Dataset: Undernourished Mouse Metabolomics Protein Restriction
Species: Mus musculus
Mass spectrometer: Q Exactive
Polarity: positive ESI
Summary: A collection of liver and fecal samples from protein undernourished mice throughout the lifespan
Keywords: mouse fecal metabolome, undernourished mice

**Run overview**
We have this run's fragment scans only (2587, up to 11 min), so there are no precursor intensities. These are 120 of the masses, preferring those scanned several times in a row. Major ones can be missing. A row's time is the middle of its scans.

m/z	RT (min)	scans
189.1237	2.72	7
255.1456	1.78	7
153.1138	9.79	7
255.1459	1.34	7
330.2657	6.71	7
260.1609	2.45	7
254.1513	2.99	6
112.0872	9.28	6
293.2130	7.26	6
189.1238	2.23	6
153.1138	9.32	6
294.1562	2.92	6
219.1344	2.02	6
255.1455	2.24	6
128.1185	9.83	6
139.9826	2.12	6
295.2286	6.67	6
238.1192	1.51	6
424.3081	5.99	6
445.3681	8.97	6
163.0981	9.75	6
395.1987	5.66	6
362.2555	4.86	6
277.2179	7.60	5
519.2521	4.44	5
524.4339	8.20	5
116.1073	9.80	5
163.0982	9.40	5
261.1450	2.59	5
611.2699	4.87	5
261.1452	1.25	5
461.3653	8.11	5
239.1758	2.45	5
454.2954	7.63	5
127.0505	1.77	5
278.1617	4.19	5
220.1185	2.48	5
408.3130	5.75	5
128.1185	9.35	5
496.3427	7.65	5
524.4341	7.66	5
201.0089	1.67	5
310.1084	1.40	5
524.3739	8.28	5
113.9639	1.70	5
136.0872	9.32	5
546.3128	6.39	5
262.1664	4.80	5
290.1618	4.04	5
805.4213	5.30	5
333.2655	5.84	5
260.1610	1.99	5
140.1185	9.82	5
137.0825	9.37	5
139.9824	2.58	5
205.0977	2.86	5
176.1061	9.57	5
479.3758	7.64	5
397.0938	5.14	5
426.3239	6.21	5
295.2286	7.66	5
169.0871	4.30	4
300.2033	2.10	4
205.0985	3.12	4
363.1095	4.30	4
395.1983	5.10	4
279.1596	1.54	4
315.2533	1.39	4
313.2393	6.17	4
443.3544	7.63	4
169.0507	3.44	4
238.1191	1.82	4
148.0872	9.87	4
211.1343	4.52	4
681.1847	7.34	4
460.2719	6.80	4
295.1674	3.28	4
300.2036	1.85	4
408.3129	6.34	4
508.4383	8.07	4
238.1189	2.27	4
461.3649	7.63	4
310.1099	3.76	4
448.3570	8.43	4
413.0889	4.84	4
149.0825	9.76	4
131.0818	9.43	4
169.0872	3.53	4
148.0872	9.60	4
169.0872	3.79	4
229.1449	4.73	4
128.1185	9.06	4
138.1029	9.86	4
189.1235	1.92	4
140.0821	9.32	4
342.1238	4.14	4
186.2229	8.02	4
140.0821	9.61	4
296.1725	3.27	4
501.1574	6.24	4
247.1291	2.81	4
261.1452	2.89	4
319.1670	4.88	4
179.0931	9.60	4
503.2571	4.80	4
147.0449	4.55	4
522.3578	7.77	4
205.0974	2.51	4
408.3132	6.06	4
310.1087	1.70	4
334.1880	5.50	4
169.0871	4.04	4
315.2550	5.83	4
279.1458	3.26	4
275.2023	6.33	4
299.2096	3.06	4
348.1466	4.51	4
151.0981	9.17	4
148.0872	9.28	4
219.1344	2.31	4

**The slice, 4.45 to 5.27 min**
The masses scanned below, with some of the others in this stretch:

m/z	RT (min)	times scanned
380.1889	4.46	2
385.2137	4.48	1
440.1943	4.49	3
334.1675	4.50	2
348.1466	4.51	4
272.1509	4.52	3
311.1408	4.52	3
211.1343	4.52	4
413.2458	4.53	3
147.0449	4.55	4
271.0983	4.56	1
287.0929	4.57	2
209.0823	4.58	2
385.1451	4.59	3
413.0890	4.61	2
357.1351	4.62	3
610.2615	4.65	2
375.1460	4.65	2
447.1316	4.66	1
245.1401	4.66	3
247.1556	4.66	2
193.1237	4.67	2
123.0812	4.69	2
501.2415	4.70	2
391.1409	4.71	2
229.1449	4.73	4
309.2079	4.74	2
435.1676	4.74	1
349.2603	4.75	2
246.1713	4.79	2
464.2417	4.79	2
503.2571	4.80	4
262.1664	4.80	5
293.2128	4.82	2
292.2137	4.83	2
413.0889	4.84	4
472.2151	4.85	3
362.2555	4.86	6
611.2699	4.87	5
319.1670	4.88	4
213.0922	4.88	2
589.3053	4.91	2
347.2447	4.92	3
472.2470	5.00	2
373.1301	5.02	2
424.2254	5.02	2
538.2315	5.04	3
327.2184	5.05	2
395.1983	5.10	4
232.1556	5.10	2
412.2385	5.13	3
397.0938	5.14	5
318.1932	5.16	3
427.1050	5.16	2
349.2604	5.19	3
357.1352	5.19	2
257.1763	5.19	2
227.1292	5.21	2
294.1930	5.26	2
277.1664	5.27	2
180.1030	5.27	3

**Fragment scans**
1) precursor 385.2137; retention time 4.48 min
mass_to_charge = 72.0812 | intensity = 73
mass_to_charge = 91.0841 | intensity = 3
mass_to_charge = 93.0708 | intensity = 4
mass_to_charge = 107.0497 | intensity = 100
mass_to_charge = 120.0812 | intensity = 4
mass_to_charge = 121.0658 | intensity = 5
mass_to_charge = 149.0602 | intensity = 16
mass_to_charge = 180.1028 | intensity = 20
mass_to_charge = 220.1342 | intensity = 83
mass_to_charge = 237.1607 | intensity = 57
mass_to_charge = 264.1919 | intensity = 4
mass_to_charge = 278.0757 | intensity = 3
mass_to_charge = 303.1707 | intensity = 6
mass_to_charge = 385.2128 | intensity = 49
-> Composition C22H29N2O4+; not identified further.
Fragment ions: 72.0812 C4H10N+; 93.0708 C7H9+; 107.0497 C7H7O+; 120.0812 C8H10N+; 121.0658 C8H9O+; 149.0602 C9H9O2+; 180.1028 C10H14NO2+; 220.1342 C13H18NO2+; 237.1607 C13H21N2O2+; 303.1707 C17H23N2O3+ (loss of C5H6O); 385.2128 precursor

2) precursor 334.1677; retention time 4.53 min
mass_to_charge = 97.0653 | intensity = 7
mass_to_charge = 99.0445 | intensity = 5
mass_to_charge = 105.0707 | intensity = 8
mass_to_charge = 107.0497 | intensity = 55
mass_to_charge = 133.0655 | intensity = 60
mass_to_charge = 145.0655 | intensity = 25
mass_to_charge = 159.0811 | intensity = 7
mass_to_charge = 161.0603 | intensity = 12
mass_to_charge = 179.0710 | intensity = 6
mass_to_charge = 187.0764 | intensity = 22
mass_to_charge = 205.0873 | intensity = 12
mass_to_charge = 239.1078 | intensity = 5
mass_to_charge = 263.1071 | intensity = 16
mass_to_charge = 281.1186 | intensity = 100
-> Ion C18H24NO5+, likely [M+NH4]+ of C18H20O5; structure open.
Fragment ions: 97.0653 C6H9O+; 99.0445 C5H7O2+; 105.0707 C8H9+; 107.0497 C7H7O+; 133.0655 C9H9O+; 145.0655 C10H9O+; 159.0811 C11H11O+; 161.0603 C10H9O2+; 179.0710 C10H11O3+; 187.0764 C12H11O2+; 205.0873 C12H13O3+; 239.1078 C16H15O2+; 263.1071 C18H15O2+; 281.1186 C18H17O3+ (loss of 2 H2O + NH3)

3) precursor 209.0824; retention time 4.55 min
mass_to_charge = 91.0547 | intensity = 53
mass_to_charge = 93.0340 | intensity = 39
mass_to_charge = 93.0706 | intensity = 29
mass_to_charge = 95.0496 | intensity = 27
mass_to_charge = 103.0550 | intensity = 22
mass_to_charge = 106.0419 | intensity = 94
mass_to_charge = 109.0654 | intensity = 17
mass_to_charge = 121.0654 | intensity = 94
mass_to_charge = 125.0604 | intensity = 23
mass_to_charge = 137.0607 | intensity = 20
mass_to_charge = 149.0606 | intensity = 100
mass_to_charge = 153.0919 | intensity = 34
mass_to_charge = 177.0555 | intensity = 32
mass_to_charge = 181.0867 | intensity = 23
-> Composition C11H13O4+; not identified further.
Fragment ions: 91.0547 C7H7+; 93.0340 C6H5O+; 93.0706 C7H9+; 95.0496 C6H7O+; 103.0550 C8H7+; 106.0419 C7H6O+•; 109.0654 C7H9O+; 121.0654 C8H9O+ (loss of C3H4O3); 125.0604 C7H9O2+ (loss of C4H4O2); 137.0607 C8H9O2+ (loss of C3H4O2); 149.0606 C9H9O2+ (loss of C2H4O2); 153.0919 C9H13O2+ (loss of C2O2); 177.0555 C10H9O3+ (loss of CH4O); 181.0867 C10H13O3+ (loss of CO)

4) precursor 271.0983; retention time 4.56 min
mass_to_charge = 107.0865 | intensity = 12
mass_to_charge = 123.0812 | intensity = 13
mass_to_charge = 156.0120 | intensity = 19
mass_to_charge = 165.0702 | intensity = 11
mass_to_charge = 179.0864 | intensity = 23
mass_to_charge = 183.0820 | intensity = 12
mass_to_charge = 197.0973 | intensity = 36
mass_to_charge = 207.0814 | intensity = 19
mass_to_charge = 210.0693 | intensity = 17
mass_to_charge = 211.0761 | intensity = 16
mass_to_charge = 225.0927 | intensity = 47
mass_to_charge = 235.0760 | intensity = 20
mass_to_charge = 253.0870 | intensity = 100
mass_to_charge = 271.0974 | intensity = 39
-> Composition C16H15O4+; not identified further.
Fragment ions: 107.0865 C8H11+; 123.0812 C8H11O+; 165.0702 C13H9+; 179.0864 C14H11+ (loss of C2H4O4); 183.0820 C13H11O+ (loss of C3H4O3); 197.0973 C14H13O+ (loss of C2H2O3); 207.0814 C15H11O+ (loss of CH2O2 + H2O); 210.0693 C14H10O2+•; 211.0761 C14H11O2+ (loss of C2H4O2); 225.0927 C15H13O2+ (loss of CH2O2); 235.0760 C16H11O2+ (loss of 2 H2O); 253.0870 C16H13O3+ (loss of H2O); 271.0974 precursor

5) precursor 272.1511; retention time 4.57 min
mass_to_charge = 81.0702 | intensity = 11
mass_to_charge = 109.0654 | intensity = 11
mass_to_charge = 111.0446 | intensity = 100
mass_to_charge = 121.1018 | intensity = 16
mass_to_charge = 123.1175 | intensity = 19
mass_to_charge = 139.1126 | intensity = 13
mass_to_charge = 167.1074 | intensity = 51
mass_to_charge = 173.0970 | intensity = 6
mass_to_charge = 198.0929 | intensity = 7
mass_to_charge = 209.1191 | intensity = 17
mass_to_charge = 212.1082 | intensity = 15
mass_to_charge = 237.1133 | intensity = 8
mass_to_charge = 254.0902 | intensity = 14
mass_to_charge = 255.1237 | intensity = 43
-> Ion C13H22NO5+, likely [M+NH4]+ of C13H18O5; structure open.
Fragment ions: 81.0702 C6H9+; 109.0654 C7H9O+; 111.0446 C6H7O2+; 121.1018 C9H13+; 123.1175 C9H15+; 139.1126 C9H15O+; 167.1074 C10H15O2+; 173.0970 C12H13O+; 209.1191 C12H17O3+ (loss of CH5NO2); 237.1133 C13H17O4+ (loss of H2O + NH3); 255.1237 C13H19O5+ (loss of NH3)

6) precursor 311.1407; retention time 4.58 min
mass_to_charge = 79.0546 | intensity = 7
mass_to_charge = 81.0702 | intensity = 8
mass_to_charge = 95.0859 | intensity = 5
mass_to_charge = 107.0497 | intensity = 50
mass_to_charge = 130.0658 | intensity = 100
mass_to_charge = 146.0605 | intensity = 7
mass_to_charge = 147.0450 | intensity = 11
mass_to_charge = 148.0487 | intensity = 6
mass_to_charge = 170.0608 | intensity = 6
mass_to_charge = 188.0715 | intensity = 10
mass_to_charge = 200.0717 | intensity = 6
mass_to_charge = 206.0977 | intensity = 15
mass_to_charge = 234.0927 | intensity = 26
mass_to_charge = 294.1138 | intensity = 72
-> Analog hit: a known compound | O=C(O)C(Cc1c[nH]c2ccccc12)NCc1ccco1 | [M+H]+ | delta +26.0157 | +C2H2. That gives C18H18N2O3 ([M+H]+). The scaffold is a hypothesis.
Fragment ions: 79.0546 C6H7+; 107.0497 C7H7O+; 130.0658 C9H8N+; 146.0605 C9H8NO+; 188.0715 C11H10NO2+; 200.0717 C12H10NO2+; 206.0977 C15H12N+; 234.0927 C16H12NO+ (loss of C2H7NO2); 294.1138 C18H16NO3+ (loss of NH3)

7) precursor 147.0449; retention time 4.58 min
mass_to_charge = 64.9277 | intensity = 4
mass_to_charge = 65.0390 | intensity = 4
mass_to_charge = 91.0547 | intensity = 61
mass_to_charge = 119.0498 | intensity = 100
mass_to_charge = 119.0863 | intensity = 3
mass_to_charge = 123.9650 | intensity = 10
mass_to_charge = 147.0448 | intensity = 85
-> Composition C9H7O2+; not identified further.
Fragment ions: 91.0547 C7H7+ (loss of C2O2); 119.0498 C8H7O+ (loss of CO); 147.0448 precursor

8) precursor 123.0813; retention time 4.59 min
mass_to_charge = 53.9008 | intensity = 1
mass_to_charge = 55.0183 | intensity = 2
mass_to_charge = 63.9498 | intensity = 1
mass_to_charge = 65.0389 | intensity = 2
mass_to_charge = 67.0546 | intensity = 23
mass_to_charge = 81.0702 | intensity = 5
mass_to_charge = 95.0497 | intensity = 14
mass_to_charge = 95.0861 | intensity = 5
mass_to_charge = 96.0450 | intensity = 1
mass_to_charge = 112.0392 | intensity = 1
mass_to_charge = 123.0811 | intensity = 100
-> Composition C8H11O+; not identified further. Possibly formed in the source.
Fragment ions: 55.0183 C3H3O+ (loss of C5H8); 65.0389 C5H5+ (loss of C3H6O); 67.0546 C5H7+ (loss of C3H4O); 81.0702 C6H9+ (loss of C2H2O); 95.0497 C6H7O+ (loss of C2H4); 95.0861 C7H11+ (loss of CO); 123.0811 precursor

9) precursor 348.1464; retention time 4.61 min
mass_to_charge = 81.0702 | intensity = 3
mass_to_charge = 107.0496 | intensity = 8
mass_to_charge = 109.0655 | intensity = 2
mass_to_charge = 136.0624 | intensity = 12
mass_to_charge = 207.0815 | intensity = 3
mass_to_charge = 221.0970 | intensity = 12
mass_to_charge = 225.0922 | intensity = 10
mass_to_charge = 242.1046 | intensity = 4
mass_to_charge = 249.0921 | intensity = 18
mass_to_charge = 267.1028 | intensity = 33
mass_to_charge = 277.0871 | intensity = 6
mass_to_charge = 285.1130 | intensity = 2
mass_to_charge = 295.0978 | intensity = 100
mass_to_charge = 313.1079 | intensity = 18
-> Ion C18H22NO6+, likely [M+NH4]+ of C18H18O6; structure open.
Fragment ions: 107.0496 C7H7O+; 221.0970 C16H13O+; 225.0922 C15H13O2+; 242.1046 C11H16NO5+; 249.0921 C17H13O2+; 267.1028 C17H15O3+; 277.0871 C18H13O3+; 295.0978 C18H15O4+ (loss of 2 H2O + NH3); 313.1079 C18H17O5+ (loss of H2O + NH3)
Chance of each structure for C18H18O6 [M+NH4]+: O=C(O)CCc1ccc(O)c(-c2cc(CCC(=O)O)ccc2O)c1 (0.09); 2,2-bis(3-hydroxyphenyl)hexanedioic acid, O=C(O)CCCC(C(=O)O)(c1cccc(O)c1)c1cccc(O)c1 (0.04); O=C(O)CCc1cccc(O)c1-c1c(O)cccc1CCC(=O)O (in silico) (0.03); none of these (0.84)

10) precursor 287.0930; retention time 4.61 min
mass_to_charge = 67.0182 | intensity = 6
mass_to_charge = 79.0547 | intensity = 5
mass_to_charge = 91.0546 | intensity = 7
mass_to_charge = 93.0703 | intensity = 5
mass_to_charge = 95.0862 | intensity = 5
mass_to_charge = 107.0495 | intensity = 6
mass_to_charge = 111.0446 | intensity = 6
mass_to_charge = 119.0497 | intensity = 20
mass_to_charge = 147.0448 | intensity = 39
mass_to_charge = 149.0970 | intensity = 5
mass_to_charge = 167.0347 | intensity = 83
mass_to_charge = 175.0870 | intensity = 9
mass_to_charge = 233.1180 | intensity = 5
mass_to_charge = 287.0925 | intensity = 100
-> Formula C16H14O5, ion [M+H]+. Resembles Sakuranetin (COc1cc(O)c2c(c1)OC(c1ccc(O)cc1)CC2=O) but not peak for peak; possibly an isomer.
Fragment ions: 67.0182 C4H3O+; 91.0546 C7H7+; 107.0495 C7H7O+; 111.0446 C6H7O2+; 119.0497 C8H7O+; 147.0448 C9H7O2+; 167.0347 C8H7O4+; 287.0925 precursor

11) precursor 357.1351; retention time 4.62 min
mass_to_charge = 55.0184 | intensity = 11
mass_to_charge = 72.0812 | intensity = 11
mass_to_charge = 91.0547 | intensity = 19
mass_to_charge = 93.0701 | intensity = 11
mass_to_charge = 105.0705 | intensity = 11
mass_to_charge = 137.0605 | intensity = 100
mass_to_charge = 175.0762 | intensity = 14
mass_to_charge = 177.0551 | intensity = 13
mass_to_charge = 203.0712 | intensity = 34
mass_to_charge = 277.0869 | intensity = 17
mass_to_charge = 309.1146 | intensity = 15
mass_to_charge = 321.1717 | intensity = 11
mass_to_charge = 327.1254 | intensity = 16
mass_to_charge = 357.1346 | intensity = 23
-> Composition C20H21O6+; not identified further.
Fragment ions: 55.0184 C3H3O+; 91.0547 C7H7+; 93.0701 C7H9+; 105.0705 C8H9+; 137.0605 C8H9O2+; 175.0762 C11H11O2+; 177.0551 C10H9O3+; 203.0712 C12H11O3+; 277.0869 C18H13O3+; 309.1146 C19H17O4+ (loss of CH4O2); 327.1254 C19H19O5+ (loss of CH2O); 357.1346 precursor
Chance of each structure: Balanophonin, COc1cc(C2Oc3c(OC)cc(C=CC=O)cc3C2CO)ccc1O as [M+H]+ (0.18); Erythro-Guaiacylglycerol-beta-coniferyl aldehyde ether, COc1cc(C(O)C(CO)Oc2ccc(C=CC=O)cc2OC)ccc1O as [M+H-H2O]+ (0.10); COc1cc(C2Oc3cc(C=CCO)cc(OC)c3OC2CO)ccc1O as [M+H-H2O]+ (0.03); COc1cc(C(Oc2ccc(C=CC=O)cc2OC)C(O)CO)ccc1O as [M+H-H2O]+ (0.03); none of these (0.66)

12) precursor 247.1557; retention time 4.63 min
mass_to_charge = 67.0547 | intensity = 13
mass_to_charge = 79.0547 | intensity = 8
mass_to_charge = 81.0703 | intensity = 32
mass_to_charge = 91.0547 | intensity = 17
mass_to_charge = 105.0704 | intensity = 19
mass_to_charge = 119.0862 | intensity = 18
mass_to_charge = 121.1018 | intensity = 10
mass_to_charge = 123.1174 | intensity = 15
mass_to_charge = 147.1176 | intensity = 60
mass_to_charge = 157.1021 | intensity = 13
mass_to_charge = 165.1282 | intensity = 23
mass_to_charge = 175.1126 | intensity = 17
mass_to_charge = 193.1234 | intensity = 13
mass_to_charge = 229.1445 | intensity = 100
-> Ion C12H23O5+, likely [M+H]+ of C12H22O5; structure open.
Fragment ions: 67.0547 C5H7+; 79.0547 C6H7+; 81.0703 C6H9+; 91.0547 C7H7+; 105.0704 C8H9+; 119.0862 C9H11+; 121.1018 C9H13+; 123.1174 C9H15+; 147.1176 C11H15+; 157.1021 C12H13+; 165.1282 C11H17O+; 175.1126 C12H15O+; 193.1234 C12H17O2+ (loss of 3 H2O); 229.1445 C12H21O4+ (loss of H2O)
Chance of each structure for C12H22O5 [M+H]+: 3-hydroxydodecanedioic acid, O=C(O)CCCCCCCCC(O)CC(=O)O (0.43); 6-hydroxydodecanedioic acid, O=C(O)CCCCCC(O)CCCCC(=O)O (0.08); 5-hydroxydodecanedioic acid, O=C(O)CCCCCCC(O)CCCC(=O)O (0.05); none of these (0.44)

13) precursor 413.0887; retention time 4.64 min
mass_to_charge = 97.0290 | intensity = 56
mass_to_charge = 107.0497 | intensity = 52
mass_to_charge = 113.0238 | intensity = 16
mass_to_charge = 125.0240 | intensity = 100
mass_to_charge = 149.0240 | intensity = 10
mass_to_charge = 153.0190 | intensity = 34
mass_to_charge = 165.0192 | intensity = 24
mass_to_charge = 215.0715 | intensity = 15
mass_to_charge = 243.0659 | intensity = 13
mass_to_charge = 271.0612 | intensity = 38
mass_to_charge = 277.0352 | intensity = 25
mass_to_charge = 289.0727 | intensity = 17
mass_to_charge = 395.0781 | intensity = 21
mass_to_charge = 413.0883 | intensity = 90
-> Ion C21H17O9+, likely [M+H]+ of C21H16O9; structure open.
Fragment ions: 97.0290 C5H5O2+; 107.0497 C7H7O+; 113.0238 C5H5O3+; 125.0240 C6H5O3+; 149.0240 C8H5O3+; 153.0190 C7H5O4+; 165.0192 C8H5O4+; 215.0715 C13H11O3+; 243.0659 C14H11O4+; 271.0612 C15H11O5+; 277.0352 C13H9O7+; 289.0727 C15H13O6+; 395.0781 C21H15O8+ (loss of H2O); 413.0883 precursor

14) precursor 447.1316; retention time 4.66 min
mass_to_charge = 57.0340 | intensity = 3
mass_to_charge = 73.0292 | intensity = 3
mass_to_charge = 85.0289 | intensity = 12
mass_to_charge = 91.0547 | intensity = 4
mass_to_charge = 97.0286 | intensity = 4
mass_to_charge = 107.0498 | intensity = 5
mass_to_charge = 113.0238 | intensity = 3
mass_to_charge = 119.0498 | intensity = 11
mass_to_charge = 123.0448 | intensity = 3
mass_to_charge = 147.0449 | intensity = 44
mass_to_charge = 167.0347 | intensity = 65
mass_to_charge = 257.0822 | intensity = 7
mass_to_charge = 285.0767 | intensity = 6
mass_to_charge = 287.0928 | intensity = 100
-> Ion C22H23O10+, likely [M+H]+ of C22H22O10; structure open.
Fragment ions: 85.0289 C4H5O2+; 107.0498 C7H7O+; 119.0498 C8H7O+; 147.0449 C9H7O2+; 167.0347 C8H7O4+; 257.0822 C15H13O4+; 285.0767 C16H13O5+; 287.0928 C16H15O5+

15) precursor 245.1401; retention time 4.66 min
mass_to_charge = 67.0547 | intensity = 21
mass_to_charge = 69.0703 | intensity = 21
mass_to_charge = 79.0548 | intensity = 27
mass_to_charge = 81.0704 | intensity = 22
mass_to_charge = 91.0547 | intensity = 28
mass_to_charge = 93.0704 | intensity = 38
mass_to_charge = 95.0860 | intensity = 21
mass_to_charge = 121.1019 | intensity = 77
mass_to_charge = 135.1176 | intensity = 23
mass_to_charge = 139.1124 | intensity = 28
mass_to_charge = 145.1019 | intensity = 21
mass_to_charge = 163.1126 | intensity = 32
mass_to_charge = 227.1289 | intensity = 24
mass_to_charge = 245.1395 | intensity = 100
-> Composition C12H21O5+; not identified further.
Fragment ions: 67.0547 C5H7+; 69.0703 C5H9+; 79.0548 C6H7+; 81.0704 C6H9+; 91.0547 C7H7+; 93.0704 C7H9+; 95.0860 C7H11+; 121.1019 C9H13+; 135.1176 C10H15+; 139.1124 C9H15O+; 145.1019 C11H13+; 163.1126 C11H15O+; 227.1289 C12H19O4+ (loss of H2O); 245.1395 precursor

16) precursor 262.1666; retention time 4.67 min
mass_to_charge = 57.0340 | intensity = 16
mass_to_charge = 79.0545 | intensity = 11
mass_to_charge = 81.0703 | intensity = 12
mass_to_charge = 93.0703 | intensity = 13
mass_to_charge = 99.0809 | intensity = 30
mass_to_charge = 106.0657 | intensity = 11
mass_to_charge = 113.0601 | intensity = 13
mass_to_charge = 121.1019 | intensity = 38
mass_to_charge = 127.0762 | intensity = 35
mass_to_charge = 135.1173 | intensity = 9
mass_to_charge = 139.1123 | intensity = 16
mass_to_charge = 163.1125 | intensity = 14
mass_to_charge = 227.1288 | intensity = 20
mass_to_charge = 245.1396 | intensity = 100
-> Composition C12H24NO5+; not identified further.
Fragment ions: 57.0340 C3H5O+; 79.0545 C6H7+; 81.0703 C6H9+; 93.0703 C7H9+; 99.0809 C6H11O+; 113.0601 C6H9O2+; 121.1019 C9H13+; 127.0762 C7H11O2+; 135.1173 C10H15+; 139.1123 C9H15O+; 163.1125 C11H15O+; 227.1288 C12H19O4+ (loss of H2O + NH3); 245.1396 C12H21O5+ (loss of NH3)

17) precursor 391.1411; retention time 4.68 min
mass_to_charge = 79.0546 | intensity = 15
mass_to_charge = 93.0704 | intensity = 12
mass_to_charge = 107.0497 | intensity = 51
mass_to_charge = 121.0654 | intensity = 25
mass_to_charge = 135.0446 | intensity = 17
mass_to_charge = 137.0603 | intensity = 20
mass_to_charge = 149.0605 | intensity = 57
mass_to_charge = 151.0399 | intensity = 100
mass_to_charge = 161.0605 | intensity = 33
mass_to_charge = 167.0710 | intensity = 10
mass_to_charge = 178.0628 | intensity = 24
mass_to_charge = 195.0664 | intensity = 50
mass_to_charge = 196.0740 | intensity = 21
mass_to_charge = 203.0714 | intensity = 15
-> Ion C20H23O8+, likely [M+H]+ of C20H22O8; structure open.
Fragment ions: 79.0546 C6H7+; 93.0704 C7H9+; 107.0497 C7H7O+; 121.0654 C8H9O+; 135.0446 C8H7O2+; 137.0603 C8H9O2+; 149.0605 C9H9O2+; 151.0399 C8H7O3+; 161.0605 C10H9O2+; 167.0710 C9H11O3+; 178.0628 C10H10O3+•; 195.0664 C10H11O4+; 196.0740 C10H12O4+•; 203.0714 C12H11O3+

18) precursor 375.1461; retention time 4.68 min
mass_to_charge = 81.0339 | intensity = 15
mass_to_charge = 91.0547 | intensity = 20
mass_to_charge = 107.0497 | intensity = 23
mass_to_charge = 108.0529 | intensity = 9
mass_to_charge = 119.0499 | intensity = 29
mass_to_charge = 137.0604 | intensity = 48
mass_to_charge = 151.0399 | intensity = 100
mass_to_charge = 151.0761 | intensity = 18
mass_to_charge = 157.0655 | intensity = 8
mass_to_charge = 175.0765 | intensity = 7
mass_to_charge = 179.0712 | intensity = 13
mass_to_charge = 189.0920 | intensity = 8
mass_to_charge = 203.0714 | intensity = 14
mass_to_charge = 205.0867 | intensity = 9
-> Composition C20H23O7+; not identified further.
Fragment ions: 81.0339 C5H5O+; 91.0547 C7H7+; 107.0497 C7H7O+; 119.0499 C8H7O+; 137.0604 C8H9O2+; 151.0399 C8H7O3+; 151.0761 C9H11O2+; 157.0655 C11H9O+; 175.0765 C11H11O2+; 179.0712 C10H11O3+; 189.0920 C12H13O2+; 203.0714 C12H11O3+; 205.0867 C12H13O3+

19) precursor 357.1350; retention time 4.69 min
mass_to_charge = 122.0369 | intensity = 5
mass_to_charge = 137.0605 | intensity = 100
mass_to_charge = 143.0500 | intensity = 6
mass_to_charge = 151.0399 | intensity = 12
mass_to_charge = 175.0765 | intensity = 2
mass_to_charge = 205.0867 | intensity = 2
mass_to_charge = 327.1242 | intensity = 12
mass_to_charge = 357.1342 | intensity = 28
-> Composition C20H21O6+; not identified further.
Fragment ions: 137.0605 C8H9O2+; 143.0500 C10H7O+; 151.0399 C8H7O3+; 327.1242 C19H19O5+ (loss of CH2O); 357.1342 precursor

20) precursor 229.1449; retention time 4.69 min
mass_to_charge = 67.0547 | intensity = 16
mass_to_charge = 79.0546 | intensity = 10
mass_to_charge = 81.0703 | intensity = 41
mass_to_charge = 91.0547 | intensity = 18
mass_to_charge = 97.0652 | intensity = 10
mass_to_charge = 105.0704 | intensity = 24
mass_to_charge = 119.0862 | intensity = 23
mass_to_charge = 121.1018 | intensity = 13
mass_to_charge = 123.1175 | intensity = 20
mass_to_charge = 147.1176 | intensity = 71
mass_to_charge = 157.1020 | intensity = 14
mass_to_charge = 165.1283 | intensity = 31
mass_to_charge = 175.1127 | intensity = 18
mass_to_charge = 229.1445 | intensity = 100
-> Appears at about the same time as scan 12, and together they fit one molecule, C12H22O5, as [M+H]+ there and [M+H-H2O]+ here. Going by this scan only: FA 12:2;O2, C12H20O4, [M+H]+ (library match). The places of the oxygens and of any double bond are not determined.
Fragment ions: 67.0547 C5H7+; 79.0546 C6H7+; 81.0703 C6H9+; 91.0547 C7H7+; 97.0652 C6H9O+; 105.0704 C8H9+; 119.0862 C9H11+; 121.1018 C9H13+; 123.1175 C9H15+; 147.1176 C11H15+; 157.1020 C12H13+; 165.1283 C11H17O+ (loss of CH2O2 + H2O); 175.1127 C12H15O+ (loss of 3 H2O); 229.1445 precursor

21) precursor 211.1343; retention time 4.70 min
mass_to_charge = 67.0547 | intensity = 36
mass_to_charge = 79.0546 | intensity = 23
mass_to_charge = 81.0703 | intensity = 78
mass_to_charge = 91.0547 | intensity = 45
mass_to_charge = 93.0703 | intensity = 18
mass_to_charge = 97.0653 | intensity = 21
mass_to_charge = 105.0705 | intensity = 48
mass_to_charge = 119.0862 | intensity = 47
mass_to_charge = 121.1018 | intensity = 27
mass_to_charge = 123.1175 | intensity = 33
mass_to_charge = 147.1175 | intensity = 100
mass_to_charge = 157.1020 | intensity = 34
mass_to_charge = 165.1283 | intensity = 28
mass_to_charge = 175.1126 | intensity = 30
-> Composition C12H19O3+; not identified further. Possibly formed in the source.
Fragment ions: 67.0547 C5H7+; 79.0546 C6H7+; 81.0703 C6H9+; 91.0547 C7H7+; 93.0703 C7H9+; 97.0653 C6H9O+; 105.0705 C8H9+; 119.0862 C9H11+ (loss of C3H8O3); 121.1018 C9H13+ (loss of C3H6O3); 123.1175 C9H15+ (loss of C3H4O3); 147.1175 C11H15+ (loss of CH2O2 + H2O); 157.1020 C12H13+ (loss of 3 H2O); 165.1283 C11H17O+ (loss of CH2O2); 175.1126 C12H15O+ (loss of 2 H2O)

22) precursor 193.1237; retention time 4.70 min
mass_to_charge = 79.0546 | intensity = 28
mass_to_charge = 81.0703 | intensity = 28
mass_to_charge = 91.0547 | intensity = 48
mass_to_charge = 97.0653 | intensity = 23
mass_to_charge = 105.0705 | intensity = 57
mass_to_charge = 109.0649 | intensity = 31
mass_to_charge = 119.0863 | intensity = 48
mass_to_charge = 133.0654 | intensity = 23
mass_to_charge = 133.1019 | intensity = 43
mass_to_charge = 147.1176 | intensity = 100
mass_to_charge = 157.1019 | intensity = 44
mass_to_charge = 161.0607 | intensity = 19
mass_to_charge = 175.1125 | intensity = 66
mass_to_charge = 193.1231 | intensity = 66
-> Elutes with scan 20, and the two masses fit one molecule, C12H20O4, as [M+H]+ there and [M+H-2H2O]+ here. The ion is then C12H17O2+.
Fragment ions: 79.0546 C6H7+; 81.0703 C6H9+; 91.0547 C7H7+; 97.0653 C6H9O+ (loss of C6H8O); 105.0705 C8H9+ (loss of C4H8O2); 109.0649 C7H9O+ (loss of C5H8O); 119.0863 C9H11+ (loss of C3H6O2); 133.0654 C9H9O+ (loss of C3H8O); 133.1019 C10H13+ (loss of C2H4O2); 147.1176 C11H15+ (loss of CH2O2); 157.1019 C12H13+ (loss of 2 H2O); 175.1125 C12H15O+ (loss of H2O); 193.1231 precursor

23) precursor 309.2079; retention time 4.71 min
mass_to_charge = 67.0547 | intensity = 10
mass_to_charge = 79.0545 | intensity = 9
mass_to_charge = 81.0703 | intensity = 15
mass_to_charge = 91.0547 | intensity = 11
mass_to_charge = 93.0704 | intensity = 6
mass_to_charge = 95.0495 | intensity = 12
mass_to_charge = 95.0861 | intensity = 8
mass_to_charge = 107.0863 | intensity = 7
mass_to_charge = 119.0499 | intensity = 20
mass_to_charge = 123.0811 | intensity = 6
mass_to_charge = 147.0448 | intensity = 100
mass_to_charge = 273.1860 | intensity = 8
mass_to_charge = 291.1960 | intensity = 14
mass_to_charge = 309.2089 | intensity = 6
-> Composition C18H29O4+; not identified further. Possibly formed in the source.
Fragment ions: 67.0547 C5H7+; 79.0545 C6H7+; 81.0703 C6H9+; 91.0547 C7H7+; 93.0704 C7H9+; 95.0495 C6H7O+; 95.0861 C7H11+; 107.0863 C8H11+; 119.0499 C8H7O+; 123.0811 C8H11O+; 147.0448 C9H7O2+; 273.1860 C18H25O2+ (loss of 2 H2O); 291.1960 C18H27O3+ (loss of H2O); 309.2089 precursor

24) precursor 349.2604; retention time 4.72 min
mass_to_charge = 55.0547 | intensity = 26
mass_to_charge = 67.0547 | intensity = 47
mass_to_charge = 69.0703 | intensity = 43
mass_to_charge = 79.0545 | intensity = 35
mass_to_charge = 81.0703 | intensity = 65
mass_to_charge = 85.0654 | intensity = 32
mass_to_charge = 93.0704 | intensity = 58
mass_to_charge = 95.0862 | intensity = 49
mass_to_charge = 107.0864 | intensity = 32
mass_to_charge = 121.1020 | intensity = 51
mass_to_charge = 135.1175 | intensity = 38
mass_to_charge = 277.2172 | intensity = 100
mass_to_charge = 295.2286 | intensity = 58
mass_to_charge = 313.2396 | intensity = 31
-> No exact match. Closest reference: FA 18:1;O2 ([M+H]+ 315.2530), shifted by +34.0055 (+H2O2). Likely C18H36O6, observed as [M+H]+. Treat the relationship as a lead only.
Fragment ions: 55.0547 C4H7+; 67.0547 C5H7+; 69.0703 C5H9+; 79.0545 C6H7+; 81.0703 C6H9+; 85.0654 C5H9O+; 93.0704 C7H9+; 95.0862 C7H11+; 107.0864 C8H11+; 121.1020 C9H13+; 135.1175 C10H15+; 295.2286 C18H31O3+ (loss of 3 H2O); 313.2396 C18H33O4+ (loss of 2 H2O)

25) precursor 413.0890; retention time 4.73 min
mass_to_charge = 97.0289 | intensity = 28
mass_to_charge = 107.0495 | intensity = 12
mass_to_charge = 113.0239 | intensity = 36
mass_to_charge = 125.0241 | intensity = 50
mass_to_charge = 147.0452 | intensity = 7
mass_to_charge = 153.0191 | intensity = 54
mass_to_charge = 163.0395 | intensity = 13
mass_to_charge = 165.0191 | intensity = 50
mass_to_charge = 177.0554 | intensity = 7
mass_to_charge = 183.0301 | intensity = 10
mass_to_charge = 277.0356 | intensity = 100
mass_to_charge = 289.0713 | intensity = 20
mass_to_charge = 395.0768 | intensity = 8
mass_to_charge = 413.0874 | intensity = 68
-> Ion C21H17O9+, likely [M+H]+ of C21H16O9; structure open. Likely class: Flavonoids.
Fragment ions: 97.0289 C5H5O2+; 107.0495 C7H7O+; 113.0239 C5H5O3+; 125.0241 C6H5O3+; 147.0452 C9H7O2+; 153.0191 C7H5O4+; 163.0395 C9H7O3+; 165.0191 C8H5O4+; 177.0554 C10H9O3+; 183.0301 C8H7O5+; 277.0356 C13H9O7+; 289.0713 C15H13O6+; 395.0768 C21H15O8+ (loss of H2O); 413.0874 precursor

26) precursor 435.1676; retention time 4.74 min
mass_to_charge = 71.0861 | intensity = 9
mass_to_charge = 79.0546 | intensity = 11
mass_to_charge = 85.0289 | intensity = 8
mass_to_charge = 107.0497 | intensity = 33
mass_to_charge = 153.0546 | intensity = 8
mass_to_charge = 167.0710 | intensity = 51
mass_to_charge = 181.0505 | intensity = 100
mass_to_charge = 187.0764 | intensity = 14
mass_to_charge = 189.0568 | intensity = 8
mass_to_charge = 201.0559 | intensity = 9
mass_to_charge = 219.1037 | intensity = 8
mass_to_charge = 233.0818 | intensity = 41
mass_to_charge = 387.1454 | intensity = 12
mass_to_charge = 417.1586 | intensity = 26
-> Ion C22H27O9+, likely [M+H]+ of C22H26O9; structure open.
Fragment ions: 71.0861 C5H11+; 79.0546 C6H7+; 85.0289 C4H5O2+; 107.0497 C7H7O+; 153.0546 C8H9O3+; 167.0710 C9H11O3+; 181.0505 C9H9O4+; 187.0764 C12H11O2+; 201.0559 C12H9O3+; 219.1037 C13H15O3+; 233.0818 C13H13O4+; 387.1454 C21H23O7+ (loss of CH4O2); 417.1586 C22H25O8+ (loss of H2O)
Chance of each structure for C22H26O9 [M+H]+: Ciwujiatone, COc1cc(C(=O)C2COC(c3cc(OC)c(O)c(OC)c3)C2CO)cc(OC)c1O (0.45); none of these (0.55)

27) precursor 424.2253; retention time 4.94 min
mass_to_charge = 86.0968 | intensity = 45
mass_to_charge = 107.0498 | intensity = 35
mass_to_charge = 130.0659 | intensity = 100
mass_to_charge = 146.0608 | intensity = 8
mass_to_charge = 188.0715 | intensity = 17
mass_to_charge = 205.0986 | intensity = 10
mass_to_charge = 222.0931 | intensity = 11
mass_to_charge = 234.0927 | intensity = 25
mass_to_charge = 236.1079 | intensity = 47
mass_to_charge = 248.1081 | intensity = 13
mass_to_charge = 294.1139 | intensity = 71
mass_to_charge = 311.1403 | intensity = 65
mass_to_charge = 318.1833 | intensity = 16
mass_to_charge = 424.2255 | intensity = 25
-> Ion C24H30N3O4+, likely [M+H]+ of C24H29N3O4; structure open. Likely class: Carboxylic acids and derivatives.
Fragment ions: 86.0968 C5H12N+; 107.0498 C7H7O+; 130.0659 C9H8N+; 146.0608 C9H8NO+; 188.0715 C11H10NO2+; 205.0986 C11H13N2O2+; 222.0931 C15H12NO+; 234.0927 C16H12NO+; 236.1079 C16H14NO+; 248.1081 C17H14NO+; 294.1139 C18H16NO3+; 311.1403 C18H19N2O3+; 318.1833 C17H24N3O3+; 424.2255 precursor

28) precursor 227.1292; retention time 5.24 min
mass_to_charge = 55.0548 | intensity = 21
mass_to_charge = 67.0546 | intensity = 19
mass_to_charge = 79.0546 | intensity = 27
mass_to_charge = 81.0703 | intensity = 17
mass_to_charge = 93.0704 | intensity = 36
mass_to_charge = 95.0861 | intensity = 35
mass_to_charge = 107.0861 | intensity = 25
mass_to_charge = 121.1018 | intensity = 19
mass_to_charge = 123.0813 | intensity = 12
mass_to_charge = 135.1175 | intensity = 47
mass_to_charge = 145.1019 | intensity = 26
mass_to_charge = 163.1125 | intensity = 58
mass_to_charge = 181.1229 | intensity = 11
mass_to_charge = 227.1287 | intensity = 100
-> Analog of Dihydroactinidiolide (CC1(C)CCCC2(C)OC(=O)C=C12); mass difference +46.0055, +CH2O2. Formula C12H18O4, [M+H]+. The formula is firmer than the structure.
Fragment ions: 55.0548 C4H7+; 67.0546 C5H7+; 79.0546 C6H7+; 81.0703 C6H9+; 93.0704 C7H9+; 95.0861 C7H11+; 107.0861 C8H11+; 121.1018 C9H13+; 123.0813 C8H11O+; 135.1175 C10H15+ (loss of C2H4O4); 145.1019 C11H13+; 163.1125 C11H15O+ (loss of CH2O2 + H2O); 181.1229 C11H17O2+ (loss of CH2O2); 227.1287 precursor

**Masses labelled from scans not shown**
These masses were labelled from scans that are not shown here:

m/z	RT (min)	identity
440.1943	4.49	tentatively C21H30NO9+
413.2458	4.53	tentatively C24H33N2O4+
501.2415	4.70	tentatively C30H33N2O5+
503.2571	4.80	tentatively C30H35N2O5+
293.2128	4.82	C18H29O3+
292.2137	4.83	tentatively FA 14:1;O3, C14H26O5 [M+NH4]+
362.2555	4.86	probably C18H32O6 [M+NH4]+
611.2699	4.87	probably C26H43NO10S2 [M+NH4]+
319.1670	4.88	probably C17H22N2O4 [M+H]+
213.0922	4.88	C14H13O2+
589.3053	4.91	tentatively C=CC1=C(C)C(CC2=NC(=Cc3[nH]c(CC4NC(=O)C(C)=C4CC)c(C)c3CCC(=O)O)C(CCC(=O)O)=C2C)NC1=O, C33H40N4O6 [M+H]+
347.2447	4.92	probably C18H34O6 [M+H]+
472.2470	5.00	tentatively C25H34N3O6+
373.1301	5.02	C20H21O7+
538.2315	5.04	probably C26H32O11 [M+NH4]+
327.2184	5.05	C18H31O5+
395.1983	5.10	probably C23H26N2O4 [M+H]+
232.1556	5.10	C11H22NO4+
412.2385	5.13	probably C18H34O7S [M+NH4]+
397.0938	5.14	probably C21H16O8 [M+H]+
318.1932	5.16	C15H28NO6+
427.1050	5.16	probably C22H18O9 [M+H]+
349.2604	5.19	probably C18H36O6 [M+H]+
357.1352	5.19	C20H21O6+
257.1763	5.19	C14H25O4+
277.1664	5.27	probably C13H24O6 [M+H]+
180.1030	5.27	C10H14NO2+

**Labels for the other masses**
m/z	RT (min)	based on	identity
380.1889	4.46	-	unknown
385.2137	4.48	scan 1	C22H29N2O4+
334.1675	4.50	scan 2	probably C18H20O5 [M+NH4]+
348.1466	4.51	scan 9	probably C18H18O6 [M+NH4]+
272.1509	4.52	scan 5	probably C13H18O5 [M+NH4]+
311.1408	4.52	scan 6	probably C18H18N2O3 [M+H]+
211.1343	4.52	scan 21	C12H19O3+
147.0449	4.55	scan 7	C9H7O2+
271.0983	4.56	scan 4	C16H15O4+
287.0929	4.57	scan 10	tentatively Sakuranetin or an isomer, C16H14O5 [M+H]+
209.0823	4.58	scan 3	C11H13O4+
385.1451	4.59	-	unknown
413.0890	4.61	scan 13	probably C21H16O9 [M+H]+
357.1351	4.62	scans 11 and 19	C20H21O6+
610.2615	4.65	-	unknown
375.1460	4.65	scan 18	C20H23O7+
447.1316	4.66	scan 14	probably C22H22O10 [M+H]+
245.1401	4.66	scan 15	C12H21O5+
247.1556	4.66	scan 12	probably C12H22O5 [M+H]+
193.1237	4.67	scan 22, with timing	probably [M+H-2H2O]+ of the molecule that gives 229.1449 (putatively FA 12:2;O2)
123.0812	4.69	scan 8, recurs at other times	C8H11O+ (perhaps background, or a peak's tail)
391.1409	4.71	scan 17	probably C20H22O8 [M+H]+
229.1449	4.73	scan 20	putatively FA 12:2;O2, C12H20O4 [M+H]+
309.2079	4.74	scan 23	C18H29O4+
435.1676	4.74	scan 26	probably C22H26O9 [M+H]+
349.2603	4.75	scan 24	probably C18H36O6 [M+H]+
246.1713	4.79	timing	probably [M+NH4]+ of the molecule that gives 229.1449 (putatively FA 12:2;O2)
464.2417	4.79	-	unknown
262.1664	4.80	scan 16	C12H24NO5+
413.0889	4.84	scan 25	probably C21H16O9 [M+H]+
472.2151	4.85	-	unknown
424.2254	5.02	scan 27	probably C24H29N3O4 [M+H]+
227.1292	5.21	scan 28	probably C12H18O4 [M+H]+
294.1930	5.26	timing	probably [M+NH4]+ of the molecule that gives 277.1664 (C13H24O6)

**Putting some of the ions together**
- At 4.73 min, 3 masses probably come from one molecule, putatively FA 12:2;O2 (C12H20O4): 229.1449 [M+H]+, 246.1713 [M+NH4]+ and 193.1237 [M+H-2H2O]+.
- At 5.27 min, 2 masses probably come from one molecule, C13H24O6: 277.1664 [M+H]+ and 294.1930 [M+NH4]+.